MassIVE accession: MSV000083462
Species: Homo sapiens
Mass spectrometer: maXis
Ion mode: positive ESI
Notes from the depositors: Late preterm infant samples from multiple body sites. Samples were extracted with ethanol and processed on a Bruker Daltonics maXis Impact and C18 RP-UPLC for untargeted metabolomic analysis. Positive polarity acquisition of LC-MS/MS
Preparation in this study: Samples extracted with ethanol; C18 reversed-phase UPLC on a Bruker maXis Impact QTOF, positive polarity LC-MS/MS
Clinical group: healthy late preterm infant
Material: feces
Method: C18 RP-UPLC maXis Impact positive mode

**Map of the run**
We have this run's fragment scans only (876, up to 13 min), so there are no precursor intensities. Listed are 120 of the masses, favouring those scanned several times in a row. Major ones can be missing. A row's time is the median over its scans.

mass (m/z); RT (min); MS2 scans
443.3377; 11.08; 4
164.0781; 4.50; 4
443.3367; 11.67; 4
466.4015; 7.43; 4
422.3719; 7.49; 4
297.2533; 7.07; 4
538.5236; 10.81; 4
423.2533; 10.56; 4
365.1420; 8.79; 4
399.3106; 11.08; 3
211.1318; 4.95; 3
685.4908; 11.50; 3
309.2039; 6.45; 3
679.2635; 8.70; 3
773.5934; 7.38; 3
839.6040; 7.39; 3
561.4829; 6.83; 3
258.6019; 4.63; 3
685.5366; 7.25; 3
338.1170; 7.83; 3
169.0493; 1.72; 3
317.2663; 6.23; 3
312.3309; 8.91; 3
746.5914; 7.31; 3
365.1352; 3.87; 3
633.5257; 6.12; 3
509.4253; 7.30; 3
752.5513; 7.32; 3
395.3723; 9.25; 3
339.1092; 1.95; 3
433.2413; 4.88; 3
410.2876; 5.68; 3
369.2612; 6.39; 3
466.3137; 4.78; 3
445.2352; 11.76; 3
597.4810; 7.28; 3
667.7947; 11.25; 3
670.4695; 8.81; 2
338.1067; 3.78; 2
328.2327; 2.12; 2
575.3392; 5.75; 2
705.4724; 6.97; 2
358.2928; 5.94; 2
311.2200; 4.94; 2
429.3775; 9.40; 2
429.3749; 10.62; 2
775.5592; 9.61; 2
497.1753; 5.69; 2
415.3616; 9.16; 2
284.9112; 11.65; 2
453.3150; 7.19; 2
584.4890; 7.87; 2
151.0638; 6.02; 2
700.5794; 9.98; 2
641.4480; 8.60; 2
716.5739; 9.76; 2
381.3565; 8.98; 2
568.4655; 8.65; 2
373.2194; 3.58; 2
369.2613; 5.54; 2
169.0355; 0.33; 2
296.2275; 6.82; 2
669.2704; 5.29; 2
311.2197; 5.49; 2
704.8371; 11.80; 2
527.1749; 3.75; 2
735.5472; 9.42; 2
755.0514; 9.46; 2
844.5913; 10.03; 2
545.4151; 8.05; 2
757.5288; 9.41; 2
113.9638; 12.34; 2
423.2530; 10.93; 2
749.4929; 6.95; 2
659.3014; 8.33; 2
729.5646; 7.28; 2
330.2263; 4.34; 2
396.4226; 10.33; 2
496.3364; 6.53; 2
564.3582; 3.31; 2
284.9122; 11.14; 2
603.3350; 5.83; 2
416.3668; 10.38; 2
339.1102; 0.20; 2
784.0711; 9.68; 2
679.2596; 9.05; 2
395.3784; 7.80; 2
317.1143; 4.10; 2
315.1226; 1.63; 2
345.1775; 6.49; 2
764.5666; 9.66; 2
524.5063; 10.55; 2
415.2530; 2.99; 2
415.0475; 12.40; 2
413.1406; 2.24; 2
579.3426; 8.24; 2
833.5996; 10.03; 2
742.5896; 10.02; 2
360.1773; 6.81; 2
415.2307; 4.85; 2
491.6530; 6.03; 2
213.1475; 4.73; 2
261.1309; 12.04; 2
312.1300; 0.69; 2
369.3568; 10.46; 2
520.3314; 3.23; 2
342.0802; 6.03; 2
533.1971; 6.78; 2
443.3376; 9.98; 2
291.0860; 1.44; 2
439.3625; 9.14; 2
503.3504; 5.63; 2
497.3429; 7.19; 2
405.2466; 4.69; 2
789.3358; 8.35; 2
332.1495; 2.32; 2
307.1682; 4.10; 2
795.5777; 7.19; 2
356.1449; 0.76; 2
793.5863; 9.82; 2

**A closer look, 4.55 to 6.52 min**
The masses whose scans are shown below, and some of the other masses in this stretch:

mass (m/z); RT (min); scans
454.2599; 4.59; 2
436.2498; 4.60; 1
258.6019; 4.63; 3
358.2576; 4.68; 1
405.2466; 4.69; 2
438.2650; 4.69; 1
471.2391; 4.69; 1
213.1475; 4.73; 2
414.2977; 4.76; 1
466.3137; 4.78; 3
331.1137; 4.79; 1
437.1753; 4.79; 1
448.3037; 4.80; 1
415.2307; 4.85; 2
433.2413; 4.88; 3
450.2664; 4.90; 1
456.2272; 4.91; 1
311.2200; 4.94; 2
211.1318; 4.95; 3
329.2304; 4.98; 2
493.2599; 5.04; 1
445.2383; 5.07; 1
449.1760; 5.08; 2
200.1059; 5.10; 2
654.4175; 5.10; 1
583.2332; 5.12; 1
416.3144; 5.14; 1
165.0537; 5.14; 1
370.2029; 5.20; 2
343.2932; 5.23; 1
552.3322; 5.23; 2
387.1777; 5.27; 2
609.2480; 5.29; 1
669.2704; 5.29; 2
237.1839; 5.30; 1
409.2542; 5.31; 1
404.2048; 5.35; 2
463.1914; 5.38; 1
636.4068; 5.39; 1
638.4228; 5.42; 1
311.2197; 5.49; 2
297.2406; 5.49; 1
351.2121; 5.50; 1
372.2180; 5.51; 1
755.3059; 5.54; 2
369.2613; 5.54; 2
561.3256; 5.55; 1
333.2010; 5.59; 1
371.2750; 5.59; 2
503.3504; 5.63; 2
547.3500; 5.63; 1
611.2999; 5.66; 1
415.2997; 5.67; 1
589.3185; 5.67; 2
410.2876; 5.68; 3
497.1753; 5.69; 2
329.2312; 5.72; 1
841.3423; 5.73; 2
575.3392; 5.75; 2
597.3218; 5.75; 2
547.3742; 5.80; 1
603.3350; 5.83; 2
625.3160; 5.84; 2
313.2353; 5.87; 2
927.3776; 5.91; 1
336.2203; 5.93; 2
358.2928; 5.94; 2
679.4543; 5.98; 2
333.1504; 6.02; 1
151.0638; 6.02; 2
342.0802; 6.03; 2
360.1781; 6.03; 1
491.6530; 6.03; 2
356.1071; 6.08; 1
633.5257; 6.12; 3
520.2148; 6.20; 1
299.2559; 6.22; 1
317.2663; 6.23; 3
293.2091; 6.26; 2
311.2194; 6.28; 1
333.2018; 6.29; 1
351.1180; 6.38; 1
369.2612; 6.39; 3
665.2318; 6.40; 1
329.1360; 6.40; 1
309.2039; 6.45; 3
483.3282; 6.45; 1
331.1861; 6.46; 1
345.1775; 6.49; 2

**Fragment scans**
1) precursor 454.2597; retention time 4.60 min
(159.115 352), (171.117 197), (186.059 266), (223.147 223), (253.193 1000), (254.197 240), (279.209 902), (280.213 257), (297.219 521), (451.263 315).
C24H40NO5S+; most likely C24H39NO5S as [M+H]+. No structure assigned. Estimated probability 0.73. Class: Steroids and steroid derivatives.
Peaks:
- 159.115 C12H15+
- 171.117 C13H15+
- 186.059 C8H12NO2S+
- 223.147 C17H19+
- 253.193 C19H25+
- 279.209 C21H27+
- 297.219 C21H29O+

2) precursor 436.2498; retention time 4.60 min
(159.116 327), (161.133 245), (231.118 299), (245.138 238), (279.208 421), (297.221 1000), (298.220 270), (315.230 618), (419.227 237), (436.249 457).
Appears at about the same time as scan 1, and together they fit one molecule, C24H39NO5S, as [M+H]+ there and [M+H-H2O]+ here. Without that clue: Composition C20H38NO9+; not identified further. This scan alone may not settle the call.

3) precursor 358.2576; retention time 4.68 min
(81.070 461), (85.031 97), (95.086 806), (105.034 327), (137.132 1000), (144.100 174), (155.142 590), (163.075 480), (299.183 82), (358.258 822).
C19H36NO5+; most likely C19H35NO5 as [M+H]+. No structure assigned. Estimated probability 0.78.
Peaks:
- 81.070 C6H9+
- 95.086 C7H11+
- 105.034 C7H5O+
- 137.132 C10H17+
- 144.100 C7H14NO2+
- 155.142 C10H19O+
- 163.075 C10H11O2+
- 299.183 C16H27O5+ (C3H9N lost)
- 358.258 precursor

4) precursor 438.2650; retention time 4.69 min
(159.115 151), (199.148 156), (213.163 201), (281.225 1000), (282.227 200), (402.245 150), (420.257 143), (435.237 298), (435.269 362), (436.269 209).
C24H40NO4S+; most likely C24H39NO4S as [M+H]+. No structure assigned. Estimated probability 0.83. Class: Steroids and steroid derivatives.
Peaks:
- 159.115 C12H15+
- 199.148 C15H19+
- 213.163 C16H21+
- 281.225 C21H29+
- 402.245 C24H36NO2S+ (2 H2O lost)
- 420.257 C24H38NO3S+ (H2O lost)

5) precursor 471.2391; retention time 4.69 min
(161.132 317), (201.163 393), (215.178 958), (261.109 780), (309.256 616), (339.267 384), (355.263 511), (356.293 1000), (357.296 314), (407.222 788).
Ion formula probably C24H39O7S+. Estimated probability 0.65.
Peaks:
- 161.132 C12H17+
- 201.163 C15H21+
- 215.178 C16H23+
- 261.109 C15H17O4+
- 309.256 C23H33+
- 339.267 C21H39OS+
- 355.263 C21H39O2S+
- 407.222 C23H35O4S+ (CH2O2 + H2O lost)

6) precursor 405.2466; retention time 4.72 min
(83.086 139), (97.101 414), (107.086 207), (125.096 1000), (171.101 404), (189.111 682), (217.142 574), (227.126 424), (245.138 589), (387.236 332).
Ion formula probably C20H37O8+.
Peaks:
- 83.086 C6H11+
- 97.101 C7H13+
- 107.086 C8H11+
- 125.096 C8H13O+
- 171.101 C9H15O3+
- 189.111 C9H17O4+
- 217.142 C11H21O4+
- 227.126 C12H19O4+
- 245.138 C12H21O5+
- 387.236 C20H35O7+ (H2O lost)

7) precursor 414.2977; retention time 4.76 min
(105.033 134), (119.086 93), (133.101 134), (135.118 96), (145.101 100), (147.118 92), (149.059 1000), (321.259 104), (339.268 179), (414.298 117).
Ion formula probably C26H40NO3+. Estimated probability 0.54.
Peaks:
- 105.033 C7H5O+
- 119.086 C9H11+
- 133.101 C10H13+
- 135.118 C10H15+
- 145.101 C11H13+
- 147.118 C11H15+
- 149.059 C9H9O2+
- 321.259 C24H33+ (C2H7NO3 lost)
- 339.268 C24H35O+ (C2H5NO2 lost)
- 414.298 precursor

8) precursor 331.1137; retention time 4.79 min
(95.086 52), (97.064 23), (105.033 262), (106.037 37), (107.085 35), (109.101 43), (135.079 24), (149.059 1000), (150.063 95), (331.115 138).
C16H20NaO6+; most likely C16H20O6 as [M+Na]+. No structure assigned. Estimated probability 0.81.
Peaks:
- 95.086 C7H11+
- 109.101 C8H13+
- 149.059 C9H9O2+
- 331.115 precursor
Possible structures for C16H20O6 [M+Na]+ (probability):
- 2-[2-(2-prop-2-enoyloxyethoxy)ethoxy]ethyl benzoate, C=CC(=O)OCCOCCOCCOC(=O)c1ccccc1: 0.09
- CCOC(=O)CC1(C2(c3ccccc3)OCCO2)OCCO1: 0.08
- other: 0.83

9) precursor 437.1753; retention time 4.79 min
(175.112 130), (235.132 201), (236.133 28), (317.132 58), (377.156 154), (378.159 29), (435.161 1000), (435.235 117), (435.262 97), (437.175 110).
C20H30NaO9+; most likely C20H30O9 as [M+Na]+. No structure assigned.

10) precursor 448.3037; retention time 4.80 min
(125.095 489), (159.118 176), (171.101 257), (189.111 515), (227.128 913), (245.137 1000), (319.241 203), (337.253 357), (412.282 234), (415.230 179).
Composition C26H42NO5+; not identified further. Estimated probability 0.98. Class: Steroids and steroid derivatives. This scan alone may not settle the call.
Peaks:
- 125.095 C8H13O+
- 159.118 C12H15+
- 171.101 C9H15O3+
- 189.111 C9H17O4+
- 227.128 C12H19O4+
- 245.137 C12H21O5+
- 319.241 C24H31+
- 337.253 C24H33O+
- 412.282 C26H38NO3+ (2 H2O lost)

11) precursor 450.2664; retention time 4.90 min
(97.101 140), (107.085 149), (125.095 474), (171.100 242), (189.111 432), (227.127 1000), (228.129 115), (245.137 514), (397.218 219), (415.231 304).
Ion formula probably C21H40NO9+.
Peaks:
- 97.101 C7H13+
- 107.085 C8H11+
- 125.095 C8H13O+
- 171.100 C9H15O3+
- 189.111 C9H17O4+
- 227.127 C12H19O4+
- 245.137 C12H21O5+
- 397.218 C21H33O7+ (2 H2O + NH3 lost)
- 415.231 C21H35O8+ (H2O + NH3 lost)

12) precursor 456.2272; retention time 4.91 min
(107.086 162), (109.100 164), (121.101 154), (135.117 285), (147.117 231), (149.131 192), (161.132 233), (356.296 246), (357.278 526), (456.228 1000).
Formula: undetermined. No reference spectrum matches.

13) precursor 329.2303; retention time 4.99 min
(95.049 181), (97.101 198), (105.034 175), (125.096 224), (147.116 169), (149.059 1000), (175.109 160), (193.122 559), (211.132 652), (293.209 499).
Tentatively the lipid FA 18:2;O3 (C18H32O5, [M+H]+). Estimated probability 0.57.
Peaks:
- 95.049 C6H7O+
- 97.101 C7H13+
- 105.034 C7H5O+
- 125.096 C8H13O+
- 147.116 C11H15+
- 149.059 C9H9O2+
- 211.132 C12H19O3+
- 293.209 C18H29O3+ (2 H2O lost)

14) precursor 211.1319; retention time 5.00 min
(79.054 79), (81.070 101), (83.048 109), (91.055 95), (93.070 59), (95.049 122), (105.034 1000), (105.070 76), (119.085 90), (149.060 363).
C12H19O3+; most likely C12H18O3 as [M+H]+. No structure assigned. Estimated probability 0.84.
Peaks:
- 79.054 C6H7+
- 81.070 C6H9+
- 83.048 C5H7O+
- 91.055 C7H7+
- 93.070 C7H9+
- 95.049 C6H7O+
- 105.034 C7H5O+
- 105.070 C8H9+
- 119.085 C9H11+ (C3H8O3 lost)
- 149.060 C9H9O2+

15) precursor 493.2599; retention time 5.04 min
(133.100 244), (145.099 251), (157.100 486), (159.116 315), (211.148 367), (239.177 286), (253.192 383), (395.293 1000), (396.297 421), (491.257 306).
Formula candidates: C27H41O6S+ 0.08. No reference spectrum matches. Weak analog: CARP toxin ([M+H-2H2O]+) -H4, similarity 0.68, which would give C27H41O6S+.

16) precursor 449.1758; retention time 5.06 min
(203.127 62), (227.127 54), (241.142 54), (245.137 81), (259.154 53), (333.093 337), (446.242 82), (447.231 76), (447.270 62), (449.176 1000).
Ion formula probably C21H30NaO9+. This scan alone may not settle the call. Estimated probability 0.85.
Peaks:
- 203.127 C10H19O4+
- 333.093 C15H18NaO7+
- 449.176 precursor

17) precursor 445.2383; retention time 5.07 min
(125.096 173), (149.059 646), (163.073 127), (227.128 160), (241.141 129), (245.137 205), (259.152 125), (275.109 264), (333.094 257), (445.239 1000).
Formula: undetermined. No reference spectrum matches.

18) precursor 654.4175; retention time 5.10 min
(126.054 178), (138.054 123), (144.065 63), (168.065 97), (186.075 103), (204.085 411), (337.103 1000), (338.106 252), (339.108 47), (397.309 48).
C35H60NO10+; most likely C35H59NO10 as [M+H]+. No structure assigned. Estimated probability 0.97. Class: Steroids and steroid derivatives.
Peaks:
- 126.054 C6H8NO2+
- 138.054 C7H8NO2+
- 144.065 C6H10NO3+
- 168.065 C8H10NO3+
- 186.075 C8H12NO4+
- 204.085 C8H14NO5+
- 397.309 C27H41O2+
Possible structures for C35H59NO10 [M+H]+ (probability):
- CC(=O)NC1C(OC2CC3CC(O)CCC3(C)C3CC(O)C4(C)C(C(C)CCCC(C)C(=O)O)CCC4C23)OC(CO)C(O)C1O (in silico): 0.07
- CC(=O)NC1C(OC2CCC3(C)C(C2)CC(O)C2C3CC(O)C3(C)C(C(C)CCCC(C)C(=O)O)CCC23)OC(CO)C(O)C1O (in silico): 0.05
- CC(=O)NC1C(OC2CC3C(C(O)CC4CC(O)CCC43C)C3CCC(C(C)CCCC(C)C(=O)O)C23C)OC(CO)C(O)C1O (in silico): 0.05
- other: 0.83

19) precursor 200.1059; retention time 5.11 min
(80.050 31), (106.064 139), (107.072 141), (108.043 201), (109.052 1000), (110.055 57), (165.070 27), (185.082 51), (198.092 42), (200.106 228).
[M+H]+ of C13H13NO; a weak lead is 3-(4-methylanilino)phenol, Cc1ccc(Nc2cccc(O)c2)cc1 or something close to it. Estimated probability 0.50. Class: Benzene and substituted derivatives.
Peaks:
- 106.064 C7H8N+ (C6H6O lost)
- 108.043 C6H6NO+ (C7H8 lost)
- 200.106 precursor

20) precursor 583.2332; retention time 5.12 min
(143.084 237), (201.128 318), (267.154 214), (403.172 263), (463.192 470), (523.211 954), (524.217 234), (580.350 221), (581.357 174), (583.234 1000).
Ion formula probably C26H40NaO13+. Estimated probability 0.72.
Peaks:
- 201.128 C14H17O+
- 267.154 C13H24NaO4+
- 403.172 C20H28NaO7+
- 523.211 C24H36NaO11+ (C2H4O2 lost)
- 583.234 precursor

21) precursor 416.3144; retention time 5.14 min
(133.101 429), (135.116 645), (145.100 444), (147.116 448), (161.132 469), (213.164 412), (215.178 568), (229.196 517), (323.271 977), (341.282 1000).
[M+H-H2O]+ of C26H43NO4; probably Glycolithocholic acid, CC(CCC(=O)NCC(=O)O)C1CCC2C3CCC4CC(O)CCC4(C)C3CCC12C or a near isomer. Estimated probability 0.81. Class: Steroids and steroid derivatives.
Peaks:
- 133.101 C10H13+
- 135.116 C10H15+
- 145.100 C11H13+
- 147.116 C11H15+
- 161.132 C12H17+
- 213.164 C16H21+
- 215.178 C16H23+
- 229.196 C17H25+
- 323.271 C24H35+ (C2H7NO3 lost)
- 341.282 C24H37O+ (C2H5NO2 lost)
Possible structures for C26H43NO4 [M+H-H2O]+ (probability):
- Glycolithocholic acid, CC(CCC(=O)NCC(=O)O)C1CCC2C3CCC4CC(O)CCC4(C)C3CCC12C: 0.22
- other: 0.78

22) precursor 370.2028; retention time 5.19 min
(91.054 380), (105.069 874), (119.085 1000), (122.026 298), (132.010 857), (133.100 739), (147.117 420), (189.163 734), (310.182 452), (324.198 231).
C19H32NO4S+; most likely C19H31NO4S as [M+H]+. No structure assigned. This scan alone may not settle the call. Estimated probability 0.90.
Peaks:
- 91.054 C7H7+
- 105.069 C8H9+
- 119.085 C9H11+
- 122.026 C3H8NO2S+
- 132.010 C4H6NO2S+
- 133.100 C10H13+
- 147.117 C11H15+
- 189.163 C14H21+
- 310.182 C17H28NO2S+ (C2H4O2 lost)
- 324.198 C18H30NO2S+ (CH2O2 lost)

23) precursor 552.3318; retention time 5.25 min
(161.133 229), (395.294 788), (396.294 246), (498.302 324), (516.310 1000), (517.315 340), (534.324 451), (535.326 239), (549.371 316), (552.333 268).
Ion formula probably C30H50NO6S+. Estimated probability 0.87. Class: Steroids and steroid derivatives.
Peaks:
- 161.133 C12H17+
- 396.294 C23H42NO2S+
- 498.302 C30H44NO3S+ (3 H2O lost)
- 516.310 C30H46NO4S+ (2 H2O lost)
- 534.324 C30H48NO5S+ (H2O lost)
- 552.333 precursor

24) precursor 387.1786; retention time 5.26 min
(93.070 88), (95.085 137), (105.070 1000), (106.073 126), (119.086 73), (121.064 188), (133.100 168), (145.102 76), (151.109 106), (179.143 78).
C22H27O6+; most likely C22H26O6 as [M+H]+. No structure assigned. This scan alone may not settle the call. Estimated probability 0.86.
Peaks:
- 93.070 C7H9+
- 95.085 C7H11+
- 105.070 C8H9+
- 119.086 C9H11+
- 121.064 C8H9O+
- 133.100 C10H13+
- 145.102 C11H13+
- 179.143 C12H19O+
Possible structures for C22H26O6 [M+H]+ (probability):
- Cc1ccc(C2OC3COC(c4ccc(C)cc4)OC3C(C(O)CO)O2)cc1: 0.46
- Cc1ccc(C2OCC(C3OC(c4ccc(C)cc4)OC3C(O)CO)O2)cc1: 0.05
- Cc1ccc(C2OCC(C(O)C(O)C3COC(c4ccc(C)cc4)O3)O2)cc1: 0.03
- other: 0.46

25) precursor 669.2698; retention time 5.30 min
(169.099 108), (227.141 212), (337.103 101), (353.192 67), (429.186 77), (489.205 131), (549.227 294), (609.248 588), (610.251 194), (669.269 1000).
Ion formula probably C30H46NaO15+. Estimated probability 0.69.
Peaks:
- 429.186 C22H30NaO7+
- 489.205 C24H34NaO9+
- 609.248 C28H42NaO13+ (C2H4O2 lost)
- 669.269 precursor

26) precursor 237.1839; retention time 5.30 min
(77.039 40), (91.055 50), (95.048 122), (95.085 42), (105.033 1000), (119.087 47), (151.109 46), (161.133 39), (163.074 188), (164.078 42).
C15H25O2+; most likely C15H24O2 as [M+H]+. No structure assigned. This scan alone may not settle the call. Estimated probability 0.87.
Peaks:
- 77.039 C6H5+
- 91.055 C7H7+
- 95.048 C6H7O+
- 95.085 C7H11+
- 105.033 C7H5O+
- 119.087 C9H11+

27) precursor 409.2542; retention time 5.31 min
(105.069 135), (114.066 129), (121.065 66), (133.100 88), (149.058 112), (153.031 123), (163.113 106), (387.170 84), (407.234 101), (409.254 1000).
Ion formula probably C23H37O6+. This scan alone may not settle the call. Estimated probability 0.66.
Peaks:
- 105.069 C8H9+
- 121.065 C8H9O+
- 133.100 C10H13+
- 149.058 C9H9O2+
- 163.113 C11H15O+
- 409.254 precursor

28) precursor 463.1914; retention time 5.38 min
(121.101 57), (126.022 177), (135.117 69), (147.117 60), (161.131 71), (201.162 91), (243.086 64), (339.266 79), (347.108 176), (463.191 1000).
Ion formula probably C22H32NaO9+. This scan alone may not settle the call. Estimated probability 0.76.
Peaks:
- 121.101 C9H13+
- 135.117 C10H15+
- 147.117 C11H15+
- 347.108 C16H20NaO7+
- 463.191 precursor

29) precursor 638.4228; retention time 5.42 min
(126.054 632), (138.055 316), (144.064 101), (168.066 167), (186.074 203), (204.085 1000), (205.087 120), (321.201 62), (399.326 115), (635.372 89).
C35H60NO9+; most likely C35H59NO9 as [M+H]+. No structure assigned. Estimated probability 0.83.
Peaks:
- 126.054 C6H8NO2+
- 138.055 C7H8NO2+
- 144.064 C6H10NO3+
- 168.066 C8H10NO3+
- 186.074 C8H12NO4+
- 204.085 C8H14NO5+
- 399.326 C27H43O2+
Possible structures for C35H59NO9 [M+H]+ (probability):
- CC(=O)NC1C(OC2CC3CC(O)CCC3(C)C3CCC4(C)C(C(C)CCCC(C)C(=O)O)CCC4C23)OC(CO)C(O)C1O (in silico): 0.09
- CC(=O)NC1C(OC2CCC3(C)C(C2)CC(O)C2C3CCC3(C)C(C(C)CCCC(C)C(=O)O)CCC23)OC(CO)C(O)C1O (in silico): 0.03
- other: 0.88

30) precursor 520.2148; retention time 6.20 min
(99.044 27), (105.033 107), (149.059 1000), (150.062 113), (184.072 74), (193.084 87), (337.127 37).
C26H34NO10+; most likely C26H30O10 as [M+NH4]+. No structure assigned. Estimated probability 0.90. Class: Benzene and substituted derivatives. This scan alone may not settle the call.
Peaks:
- 105.033 C7H5O+
- 149.059 C9H9O2+
- 193.084 C11H13O3+
Possible structures for C26H30O10 [M+NH4]+ (probability):
- O=C(CCC(=O)OCCOCCOC(=O)c1ccccc1)OCCOCCOC(=O)c1ccccc1 (in silico): 0.21
- other: 0.79

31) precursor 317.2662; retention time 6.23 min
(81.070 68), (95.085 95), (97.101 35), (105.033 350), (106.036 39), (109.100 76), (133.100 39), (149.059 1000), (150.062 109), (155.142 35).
C18H37O4+; most likely C18H36O4 as [M+H]+. No structure assigned.

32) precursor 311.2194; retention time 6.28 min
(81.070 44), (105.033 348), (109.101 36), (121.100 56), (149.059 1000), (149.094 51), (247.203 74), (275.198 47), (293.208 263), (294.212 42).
C18H31O4+; most likely C18H30O4 as [M+H]+. No structure assigned. Estimated probability 0.88.
Peaks:
- 81.070 C6H9+
- 105.033 C7H5O+
- 121.100 C9H13+
- 149.059 C9H9O2+
- 149.094 C10H13O+
- 247.203 C17H27O+ (CH2O2 + H2O lost)
- 275.198 C18H27O2+ (2 H2O lost)
- 293.208 C18H29O3+ (H2O lost)

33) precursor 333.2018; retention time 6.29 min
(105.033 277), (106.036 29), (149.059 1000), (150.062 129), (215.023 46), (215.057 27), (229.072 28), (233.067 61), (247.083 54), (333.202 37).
Appears at about the same time as scan 32, and together they fit one molecule, C18H30O4, as [M+H]+ there and [M+Na]+ here. So this ion is probably C18H30NaO4+.

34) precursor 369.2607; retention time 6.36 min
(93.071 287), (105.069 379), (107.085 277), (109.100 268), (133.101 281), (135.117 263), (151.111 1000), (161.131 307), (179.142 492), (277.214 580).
Likely the lipid MG 18:3;O (C21H36O5, [M+H]+). Estimated probability 0.71.
Peaks:
- 93.071 C7H9+
- 105.069 C8H9+
- 107.085 C8H11+
- 109.100 C8H13+
- 133.101 C10H13+
- 135.117 C10H15+
- 151.111 C10H15O+
- 161.131 C12H17+
- 179.142 C12H19O+
- 277.214 C18H29O2+ (C3H8O3 lost)

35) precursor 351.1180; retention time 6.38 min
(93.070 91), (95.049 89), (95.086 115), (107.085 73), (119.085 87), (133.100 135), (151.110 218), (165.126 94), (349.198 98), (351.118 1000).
Ion formula probably C21H19O5+. This scan alone may not settle the call. Estimated probability 0.89.
Peaks:
- 93.070 C7H9+
- 95.049 C6H7O+
- 95.086 C7H11+
- 107.085 C8H11+
- 119.085 C9H11+
- 133.100 C10H13+
- 351.118 precursor

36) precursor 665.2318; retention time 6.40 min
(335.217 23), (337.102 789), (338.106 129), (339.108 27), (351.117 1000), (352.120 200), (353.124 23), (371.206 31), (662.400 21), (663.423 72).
Formula candidates: C28H41O18+ 0.11. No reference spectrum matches.

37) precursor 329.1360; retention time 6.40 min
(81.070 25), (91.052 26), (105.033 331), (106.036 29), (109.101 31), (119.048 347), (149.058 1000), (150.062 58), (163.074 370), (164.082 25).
Tentatively 2-(2-benzoyloxyethoxy)ethyl 4-methylbenzoate, Cc1ccc(C(=O)OCCOCCOC(=O)c2ccccc2)cc1 (C19H20O5, [M+H]+). Estimated probability 0.60. Class: Benzene and substituted derivatives.
Peaks:
- 105.033 C7H5O+
- 119.048 C8H7O+
- 149.058 C9H9O2+
- 163.074 C10H11O2+
Possible structures for C19H20O5 [M+H]+ (probability):
- 2-(2-benzoyloxyethoxy)ethyl 4-methylbenzoate, Cc1ccc(C(=O)OCCOCCOC(=O)c2ccccc2)cc1: 0.60
- other: 0.40

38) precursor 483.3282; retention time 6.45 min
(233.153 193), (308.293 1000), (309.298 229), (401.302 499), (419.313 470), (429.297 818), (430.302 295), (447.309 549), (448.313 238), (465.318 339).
Ion formula probably C27H47O7+. This scan alone may not settle the call. Estimated probability 0.89.
Peaks:
- 233.153 C15H21O2+
- 401.302 C26H41O3+
- 419.313 C26H43O4+ (CH2O2 + H2O lost)
- 429.297 C27H41O4+ (3 H2O lost)
- 447.309 C27H43O5+ (2 H2O lost)
- 465.318 C27H45O6+ (H2O lost)

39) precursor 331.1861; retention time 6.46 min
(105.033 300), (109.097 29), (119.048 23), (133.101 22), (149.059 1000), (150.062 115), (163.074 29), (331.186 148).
Tentatively 2-(2-heptoxyethoxy)ethyl benzoate, CCCCCCCOCCOCCOC(=O)c1ccccc1 (C18H28O4, [M+Na]+). Estimated probability 0.58.
Peaks:
- 105.033 C7H5O+
- 331.186 precursor
Possible structures for C18H28O4 [M+Na]+ (probability):
- 2-(2-heptoxyethoxy)ethyl benzoate, CCCCCCCOCCOCCOC(=O)c1ccccc1: 0.58
- other: 0.42

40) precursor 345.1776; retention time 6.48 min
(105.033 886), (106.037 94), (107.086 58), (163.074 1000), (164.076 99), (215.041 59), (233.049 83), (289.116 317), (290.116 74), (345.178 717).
C15H31NaO5P+; most likely C15H31O5P as [M+Na]+. No structure assigned. Estimated probability 0.72. Class: Organic phosphonic acids and derivatives. This scan alone may not settle the call.
Peaks:
- 107.086 C8H11+
- 289.116 C11H23NaO5P+ (C4H8 lost)
- 345.178 precursor
Possible structures for C15H31O5P [M+Na]+ (probability):
- butyl 3-dibutoxyphosphorylpropanoate, CCCCOC(=O)CCP(=O)(OCCCC)OCCCC: 0.33
- butyl 2-dibutoxyphosphorylpropanoate, CCCCOC(=O)C(C)P(=O)(OCCCC)OCCCC: 0.05
- other: 0.62

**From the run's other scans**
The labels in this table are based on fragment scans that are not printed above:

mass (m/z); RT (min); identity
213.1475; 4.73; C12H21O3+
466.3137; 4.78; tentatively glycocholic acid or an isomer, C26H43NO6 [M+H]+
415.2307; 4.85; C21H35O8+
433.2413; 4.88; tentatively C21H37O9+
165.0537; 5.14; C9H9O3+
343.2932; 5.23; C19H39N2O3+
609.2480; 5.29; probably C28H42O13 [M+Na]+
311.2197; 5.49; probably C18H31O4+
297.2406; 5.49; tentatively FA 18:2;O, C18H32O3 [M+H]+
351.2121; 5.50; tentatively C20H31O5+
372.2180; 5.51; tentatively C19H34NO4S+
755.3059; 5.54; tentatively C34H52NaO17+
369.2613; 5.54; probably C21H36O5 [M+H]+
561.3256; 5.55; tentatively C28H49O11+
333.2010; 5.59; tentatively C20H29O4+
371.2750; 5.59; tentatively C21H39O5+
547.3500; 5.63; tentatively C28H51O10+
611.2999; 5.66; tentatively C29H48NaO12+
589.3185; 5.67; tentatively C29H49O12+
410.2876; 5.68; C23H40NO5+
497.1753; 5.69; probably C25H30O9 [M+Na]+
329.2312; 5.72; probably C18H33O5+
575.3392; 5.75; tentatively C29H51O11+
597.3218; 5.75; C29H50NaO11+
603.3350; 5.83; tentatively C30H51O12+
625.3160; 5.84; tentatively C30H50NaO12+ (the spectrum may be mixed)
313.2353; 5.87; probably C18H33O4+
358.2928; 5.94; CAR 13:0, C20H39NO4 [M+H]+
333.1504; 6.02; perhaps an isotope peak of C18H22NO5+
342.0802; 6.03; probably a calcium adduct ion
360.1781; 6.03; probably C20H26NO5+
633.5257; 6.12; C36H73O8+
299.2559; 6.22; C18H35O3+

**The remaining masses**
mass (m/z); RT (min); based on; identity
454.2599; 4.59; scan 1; probably C24H39NO5S [M+H]+
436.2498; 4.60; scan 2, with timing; probably C20H38NO9+, though it may just be [M+H-H2O]+ of the molecule that gives 454.2599 (C24H39NO5S)
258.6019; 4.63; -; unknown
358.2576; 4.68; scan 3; probably C19H35NO5 [M+H]+
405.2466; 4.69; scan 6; tentatively C20H37O8+
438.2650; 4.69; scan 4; probably C24H39NO4S [M+H]+
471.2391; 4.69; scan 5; tentatively C24H39O7S+
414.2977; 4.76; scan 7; tentatively C26H40NO3+
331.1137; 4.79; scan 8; probably C16H20O6 [M+Na]+
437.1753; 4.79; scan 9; probably C20H30O9 [M+Na]+
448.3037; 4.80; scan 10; probably C26H42NO5+
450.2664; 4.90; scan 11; tentatively C21H40NO9+
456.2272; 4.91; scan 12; unknown
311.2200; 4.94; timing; probably [M+H-H2O]+ of the molecule that gives 329.2304 (tentatively FA 18:2;O3)
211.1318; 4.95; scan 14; probably C12H18O3 [M+H]+
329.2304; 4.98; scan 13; tentatively FA 18:2;O3, C18H32O5 [M+H]+
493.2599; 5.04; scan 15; unknown
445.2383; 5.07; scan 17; unknown
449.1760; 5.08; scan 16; tentatively C21H30NaO9+
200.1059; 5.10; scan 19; tentatively 3-(4-methylanilino)phenol or an isomer, C13H13NO [M+H]+
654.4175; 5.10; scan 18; probably C35H59NO10 [M+H]+
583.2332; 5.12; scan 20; tentatively C26H40NaO13+
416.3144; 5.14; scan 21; likely Glycolithocholic acid or an isomer, C26H43NO4 [M+H-H2O]+
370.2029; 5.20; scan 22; probably C19H31NO4S [M+H]+
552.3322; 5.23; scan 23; tentatively C30H50NO6S+
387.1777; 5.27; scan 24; probably C22H26O6 [M+H]+
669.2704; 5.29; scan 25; tentatively C30H46NaO15+
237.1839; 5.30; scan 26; probably C15H24O2 [M+H]+
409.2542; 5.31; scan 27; tentatively C23H37O6+
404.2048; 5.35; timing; probably [M+NH4]+ of the molecule that gives 387.1777 (C22H26O6)
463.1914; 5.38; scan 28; tentatively C22H32NaO9+
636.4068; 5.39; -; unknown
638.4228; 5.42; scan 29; probably C35H59NO9 [M+H]+
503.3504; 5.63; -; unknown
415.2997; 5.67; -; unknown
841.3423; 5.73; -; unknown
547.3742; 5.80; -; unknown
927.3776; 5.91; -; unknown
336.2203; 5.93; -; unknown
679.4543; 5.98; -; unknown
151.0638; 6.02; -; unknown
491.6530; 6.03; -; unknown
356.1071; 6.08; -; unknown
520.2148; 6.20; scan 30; probably C26H30O10 [M+NH4]+
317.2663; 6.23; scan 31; probably C18H36O4 [M+H]+
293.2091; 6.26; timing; probably [M+H-H2O]+ of the molecule that gives 311.2194 (C18H30O4)
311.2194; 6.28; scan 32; probably C18H30O4 [M+H]+
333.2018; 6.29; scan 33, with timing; probably [M+Na]+ of the molecule that gives 311.2194 (C18H30O4)
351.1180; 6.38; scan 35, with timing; tentatively C21H19O5+, though it may just be [M+Na]+ of the molecule that gives 329.1360 (tentatively 2-(2-benzoyloxyethoxy)ethyl 4-methylbenzoate), usually a lab contaminant
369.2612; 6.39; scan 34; likely MG 18:3;O, C21H36O5 [M+H]+
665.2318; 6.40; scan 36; unknown
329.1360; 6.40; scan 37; tentatively 2-(2-benzoyloxyethoxy)ethyl 4-methylbenzoate, C19H20O5 [M+H]+, usually a lab contaminant
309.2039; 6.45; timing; probably [M+H]+ of the molecule that gives 331.1861 (tentatively 2-(2-heptoxyethoxy)ethyl benzoate), usually a lab contaminant
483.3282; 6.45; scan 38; tentatively C27H47O7+
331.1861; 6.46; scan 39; tentatively 2-(2-heptoxyethoxy)ethyl benzoate, C18H28O4 [M+Na]+, usually a lab contaminant
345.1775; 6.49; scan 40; probably C15H31O5P [M+Na]+

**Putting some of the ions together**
- At 4.98 min, 2 masses probably come from one molecule, tentatively FA 18:2;O3 (C18H32O5): 329.2304 [M+H]+ and 311.2200 [M+H-H2O]+.
- At 5.27 min, 2 masses probably come from one molecule, C22H26O6: 387.1777 [M+H]+ and 404.2048 [M+NH4]+.
- At 6.28 min, 3 masses probably come from one molecule, C18H30O4: 311.2194 [M+H]+, 333.2018 [M+Na]+ and 293.2091 [M+H-H2O]+.
- At 6.46 min, 2 masses probably come from one molecule, tentatively 2-(2-heptoxyethoxy)ethyl benzoate (C18H28O4), usually a lab contaminant: 331.1861 [M+Na]+ and 309.2039 [M+H]+.